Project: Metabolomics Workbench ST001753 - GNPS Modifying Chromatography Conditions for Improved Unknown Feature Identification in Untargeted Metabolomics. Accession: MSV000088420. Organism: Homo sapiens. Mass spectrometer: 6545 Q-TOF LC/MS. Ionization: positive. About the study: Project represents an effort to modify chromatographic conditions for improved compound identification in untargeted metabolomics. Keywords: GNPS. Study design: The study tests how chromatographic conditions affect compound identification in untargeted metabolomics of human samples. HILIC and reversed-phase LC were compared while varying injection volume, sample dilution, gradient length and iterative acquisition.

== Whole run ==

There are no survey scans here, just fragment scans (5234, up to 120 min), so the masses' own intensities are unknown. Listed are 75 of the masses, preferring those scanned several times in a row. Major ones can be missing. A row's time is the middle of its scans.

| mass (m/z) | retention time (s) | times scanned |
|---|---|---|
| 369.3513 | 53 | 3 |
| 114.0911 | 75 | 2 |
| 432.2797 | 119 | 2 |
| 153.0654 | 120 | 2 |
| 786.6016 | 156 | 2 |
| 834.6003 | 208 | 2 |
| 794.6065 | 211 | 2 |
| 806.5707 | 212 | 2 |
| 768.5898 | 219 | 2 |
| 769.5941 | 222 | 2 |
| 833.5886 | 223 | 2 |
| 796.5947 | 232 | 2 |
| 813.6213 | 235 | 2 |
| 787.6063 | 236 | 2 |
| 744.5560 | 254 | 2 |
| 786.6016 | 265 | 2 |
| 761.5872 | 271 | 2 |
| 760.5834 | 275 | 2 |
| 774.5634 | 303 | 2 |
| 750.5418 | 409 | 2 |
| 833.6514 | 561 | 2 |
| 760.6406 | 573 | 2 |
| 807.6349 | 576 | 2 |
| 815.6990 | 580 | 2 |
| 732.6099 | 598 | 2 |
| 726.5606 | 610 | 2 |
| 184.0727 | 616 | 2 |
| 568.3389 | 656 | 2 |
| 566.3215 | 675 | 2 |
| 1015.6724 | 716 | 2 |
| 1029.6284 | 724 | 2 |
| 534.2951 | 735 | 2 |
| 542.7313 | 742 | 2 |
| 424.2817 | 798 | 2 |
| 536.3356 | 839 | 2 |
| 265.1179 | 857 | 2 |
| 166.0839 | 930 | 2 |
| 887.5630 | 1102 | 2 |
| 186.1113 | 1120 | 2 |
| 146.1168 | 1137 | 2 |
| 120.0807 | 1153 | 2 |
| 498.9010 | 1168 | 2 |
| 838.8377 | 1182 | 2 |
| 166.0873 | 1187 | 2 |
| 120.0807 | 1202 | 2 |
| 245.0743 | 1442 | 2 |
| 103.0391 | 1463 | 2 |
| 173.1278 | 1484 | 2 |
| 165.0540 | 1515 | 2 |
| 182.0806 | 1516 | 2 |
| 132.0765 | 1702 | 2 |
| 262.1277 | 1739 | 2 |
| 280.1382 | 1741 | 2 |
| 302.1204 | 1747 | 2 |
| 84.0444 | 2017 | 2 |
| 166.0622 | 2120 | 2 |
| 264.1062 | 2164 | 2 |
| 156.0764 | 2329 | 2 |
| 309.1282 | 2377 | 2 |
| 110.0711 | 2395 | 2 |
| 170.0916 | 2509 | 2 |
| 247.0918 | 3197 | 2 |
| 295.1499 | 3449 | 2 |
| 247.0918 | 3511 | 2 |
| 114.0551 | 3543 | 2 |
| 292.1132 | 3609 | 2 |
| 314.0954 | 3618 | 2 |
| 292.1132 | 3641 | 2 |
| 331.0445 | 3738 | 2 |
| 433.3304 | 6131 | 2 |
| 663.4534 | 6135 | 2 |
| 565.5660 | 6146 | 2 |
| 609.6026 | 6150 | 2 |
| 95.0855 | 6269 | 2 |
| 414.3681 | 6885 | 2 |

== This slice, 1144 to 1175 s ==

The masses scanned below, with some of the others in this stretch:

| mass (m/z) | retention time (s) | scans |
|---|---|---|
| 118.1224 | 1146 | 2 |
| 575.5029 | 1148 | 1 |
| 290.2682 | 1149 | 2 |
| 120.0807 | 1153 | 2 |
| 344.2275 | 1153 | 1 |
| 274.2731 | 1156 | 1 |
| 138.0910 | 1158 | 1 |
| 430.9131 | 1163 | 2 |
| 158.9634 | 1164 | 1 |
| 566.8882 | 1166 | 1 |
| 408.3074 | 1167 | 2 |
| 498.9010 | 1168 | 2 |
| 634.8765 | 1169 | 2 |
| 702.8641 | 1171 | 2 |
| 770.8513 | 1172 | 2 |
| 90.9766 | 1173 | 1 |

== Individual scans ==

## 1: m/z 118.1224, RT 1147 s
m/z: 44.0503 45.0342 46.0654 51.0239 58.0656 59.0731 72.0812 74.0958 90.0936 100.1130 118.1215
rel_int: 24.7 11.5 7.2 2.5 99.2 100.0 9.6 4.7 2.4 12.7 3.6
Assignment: Likely N,N-Diethylethanolamine, CCN(CC)CCO (C6H15NO, [M+H]+). (p = 0.80). Likely class: Organonitrogen compounds.
Possible structures for C6H15NO [M+H]+ (probability):
80% N,N-Diethylethanolamine, CCN(CC)CCO
20% something else
Peaks:
118.1215 precursor
74.0958 C4H12N+ (C2H4O lost)
72.0812 C4H10N+ (C2H6O lost)
58.0656 C3H8N+ (C3H8O lost)
46.0654 C2H8N+ (C4H8O lost)
45.0342 C2H5O+ (C4H11N lost)
44.0503 C2H6N+ (C4H10O lost)

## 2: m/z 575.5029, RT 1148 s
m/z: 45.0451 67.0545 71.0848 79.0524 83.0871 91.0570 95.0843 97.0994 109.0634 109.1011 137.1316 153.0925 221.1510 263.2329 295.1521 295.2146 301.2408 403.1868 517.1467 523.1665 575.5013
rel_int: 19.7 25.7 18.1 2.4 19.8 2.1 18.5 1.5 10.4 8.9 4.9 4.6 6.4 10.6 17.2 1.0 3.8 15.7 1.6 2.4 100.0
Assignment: Tentative composition C37H67O4+.

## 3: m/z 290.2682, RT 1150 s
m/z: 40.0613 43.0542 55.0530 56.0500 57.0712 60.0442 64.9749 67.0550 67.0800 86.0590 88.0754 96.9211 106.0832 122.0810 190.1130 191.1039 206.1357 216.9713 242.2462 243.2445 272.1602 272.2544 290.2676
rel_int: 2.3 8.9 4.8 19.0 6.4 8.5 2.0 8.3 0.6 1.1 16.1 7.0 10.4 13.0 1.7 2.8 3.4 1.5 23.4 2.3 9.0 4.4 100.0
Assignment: Ion formula C16H36NO3+; adduct and structure open. (p = 0.94).
Peaks:
290.2676 precursor
242.2462 C15H32NO+ (CH4O2 lost)
122.0810 C4H12NO3+
88.0754 C4H10NO+
86.0590 C4H8NO+
67.0550 C5H7+
60.0442 C2H6NO+
56.0500 C3H6N+
43.0542 C3H7+

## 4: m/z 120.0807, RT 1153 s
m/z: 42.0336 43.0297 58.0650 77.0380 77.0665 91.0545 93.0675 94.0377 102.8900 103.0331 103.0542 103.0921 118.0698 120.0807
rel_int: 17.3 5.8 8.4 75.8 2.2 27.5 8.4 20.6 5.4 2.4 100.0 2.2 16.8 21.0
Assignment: Ion formula C8H10N+; adduct and structure open. (p = 1.00).
Peaks:
120.0807 precursor
103.0542 C8H7+ (NH3 lost)
91.0545 C7H7+ (CH3N lost)
77.0380 C6H5+ (C2H5N lost)
42.0336 C2H4N+ (C6H6 lost)

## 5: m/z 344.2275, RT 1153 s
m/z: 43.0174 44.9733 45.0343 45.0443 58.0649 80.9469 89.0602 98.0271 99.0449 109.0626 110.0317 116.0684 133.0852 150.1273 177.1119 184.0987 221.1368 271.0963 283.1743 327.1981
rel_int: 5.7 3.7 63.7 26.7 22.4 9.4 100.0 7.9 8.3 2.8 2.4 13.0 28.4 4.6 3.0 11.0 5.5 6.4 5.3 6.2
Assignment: Ion formula C14H34NO8+; adduct and structure open. (p = 0.99). Likely class: Organooxygen compounds.
Peaks:
283.1743 C12H27O7+ (C2H7NO lost)
150.1273 C10H16N+
133.0852 C6H13O3+
89.0602 C4H9O2+
45.0343 C2H5O+
43.0174 C2H3O+

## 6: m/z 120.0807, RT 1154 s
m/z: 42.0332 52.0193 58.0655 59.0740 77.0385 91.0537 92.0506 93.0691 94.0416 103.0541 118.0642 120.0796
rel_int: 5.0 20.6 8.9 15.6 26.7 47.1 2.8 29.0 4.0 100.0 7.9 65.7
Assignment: Ion formula C8H10N+; adduct and structure open. (p = 1.00).
Peaks:
120.0796 precursor
103.0541 C8H7+ (NH3 lost)
93.0691 C7H9+ (HCN lost)
91.0537 C7H7+ (CH3N lost)
77.0385 C6H5+ (C2H5N lost)
42.0332 C2H4N+ (C6H6 lost)

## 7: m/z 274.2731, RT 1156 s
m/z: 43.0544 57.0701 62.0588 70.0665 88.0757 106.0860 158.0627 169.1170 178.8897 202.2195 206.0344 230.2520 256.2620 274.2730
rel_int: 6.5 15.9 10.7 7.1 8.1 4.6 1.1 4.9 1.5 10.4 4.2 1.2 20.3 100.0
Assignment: [M+H]+ of C16H35NO2; a weak lead is Lauryldiethanolamine, CCCCCCCCCCCCN(CCO)CCO or something close to it. (p = 0.60).
Possible structures (probability):
39% Lauryldiethanolamine, CCCCCCCCCCCCN(CCO)CCO as [M+H]+
20% Palmitic acid, CCCCCCCCCCCCCCCC(=O)O as [M+NH4]+
41% something else
Peaks:
274.2730 precursor
256.2620 C16H34NO+ (H2O lost)
106.0860 C4H12NO2+
88.0757 C4H10NO+
57.0701 C4H9+
43.0544 C3H7+

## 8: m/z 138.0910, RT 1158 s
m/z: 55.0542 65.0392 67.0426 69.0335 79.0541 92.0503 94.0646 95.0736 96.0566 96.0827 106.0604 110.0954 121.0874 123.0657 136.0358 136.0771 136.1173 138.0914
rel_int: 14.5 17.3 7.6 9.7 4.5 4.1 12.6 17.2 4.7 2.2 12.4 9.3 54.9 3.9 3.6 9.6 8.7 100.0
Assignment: C8H12NO+; most likely C8H11NO as [M+H]+. No structure assigned. (p = 0.92).
Possible structures for C8H11NO [M+H]+ (probability):
13% 1,2,3,4,5,6-hexahydro-7H-cyclopenta[b]pyridin-7-one, O=C1CCC2=C1NCCC2
87% something else
Peaks:
138.0914 precursor
121.0874 C8H11N+•
110.0954 C7H12N+ (CO lost)
94.0646 C6H8N+ (C2H4O lost)
79.0541 C6H7+ (C2H5NO lost)
69.0335 C4H5O+ (C4H7N lost)
65.0392 C5H5+ (C3H7NO lost)
55.0542 C4H7+ (C4H5NO lost)

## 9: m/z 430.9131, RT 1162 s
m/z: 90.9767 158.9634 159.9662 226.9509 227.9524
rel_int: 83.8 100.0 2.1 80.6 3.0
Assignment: Reads as salt cluster ion. (p = 0.84)

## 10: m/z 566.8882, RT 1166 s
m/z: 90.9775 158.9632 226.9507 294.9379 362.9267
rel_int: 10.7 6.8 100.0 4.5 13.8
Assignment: Reads as salt cluster ion. (p = 0.80)

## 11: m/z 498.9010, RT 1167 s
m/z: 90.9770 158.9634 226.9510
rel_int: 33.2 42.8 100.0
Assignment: Reads as salt cluster ion. (p = 0.80)

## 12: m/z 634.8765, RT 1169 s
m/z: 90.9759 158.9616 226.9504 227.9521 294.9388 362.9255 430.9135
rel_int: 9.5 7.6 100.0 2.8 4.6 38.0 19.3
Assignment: Reads as salt cluster ion. (p = 0.80)

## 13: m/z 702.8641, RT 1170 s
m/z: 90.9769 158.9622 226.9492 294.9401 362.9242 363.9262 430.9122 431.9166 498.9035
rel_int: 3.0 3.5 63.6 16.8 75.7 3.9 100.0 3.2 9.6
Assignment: Reads as salt cluster ion. (p = 0.91)

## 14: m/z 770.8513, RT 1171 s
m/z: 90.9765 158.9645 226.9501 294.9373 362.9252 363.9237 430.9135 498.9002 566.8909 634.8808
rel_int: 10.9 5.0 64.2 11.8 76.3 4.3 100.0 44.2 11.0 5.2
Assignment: Reads as salt cluster ion. (p = 0.90)

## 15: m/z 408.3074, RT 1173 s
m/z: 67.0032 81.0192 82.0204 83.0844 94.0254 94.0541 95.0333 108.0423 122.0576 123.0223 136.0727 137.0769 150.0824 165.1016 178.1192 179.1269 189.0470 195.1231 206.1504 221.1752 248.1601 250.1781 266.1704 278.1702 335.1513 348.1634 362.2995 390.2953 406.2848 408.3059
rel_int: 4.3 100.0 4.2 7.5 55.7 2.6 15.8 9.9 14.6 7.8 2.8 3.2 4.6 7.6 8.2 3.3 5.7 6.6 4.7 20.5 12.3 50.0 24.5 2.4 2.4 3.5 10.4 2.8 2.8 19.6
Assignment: Ranked ion formulas (unconfirmed): C22H43NNaO4+, score 0.08. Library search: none.

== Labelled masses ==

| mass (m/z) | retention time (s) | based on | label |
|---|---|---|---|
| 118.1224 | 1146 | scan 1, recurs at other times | likely N,N-Diethylethanolamine, C6H15NO [M+H]+, usually a lab contaminant (perhaps background, or a peak's tail) |
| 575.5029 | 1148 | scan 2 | tentatively C37H67O4+ |
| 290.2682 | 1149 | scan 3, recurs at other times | C16H36NO3+ (perhaps background, or a peak's tail) |
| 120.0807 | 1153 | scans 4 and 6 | C8H10N+ |
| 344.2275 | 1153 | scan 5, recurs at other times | C14H34NO8+ (perhaps background, or a peak's tail) |
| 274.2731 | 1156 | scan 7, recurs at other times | tentatively Lauryldiethanolamine or an isomer, C16H35NO2 [M+H]+, usually a lab contaminant (perhaps background, or a peak's tail) |
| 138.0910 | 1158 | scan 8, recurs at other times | probably C8H11NO [M+H]+ (perhaps background, or a peak's tail) |
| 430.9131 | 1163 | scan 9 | probably a salt cluster ion |
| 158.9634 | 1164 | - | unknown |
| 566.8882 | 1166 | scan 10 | probably a salt cluster ion |
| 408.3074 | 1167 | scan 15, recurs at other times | unknown (perhaps background, or a peak's tail) |
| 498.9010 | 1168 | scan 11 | probably a salt cluster ion |
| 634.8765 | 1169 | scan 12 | probably a salt cluster ion |
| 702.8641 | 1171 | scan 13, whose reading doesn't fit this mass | unknown |
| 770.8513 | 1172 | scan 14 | probably a salt cluster ion |
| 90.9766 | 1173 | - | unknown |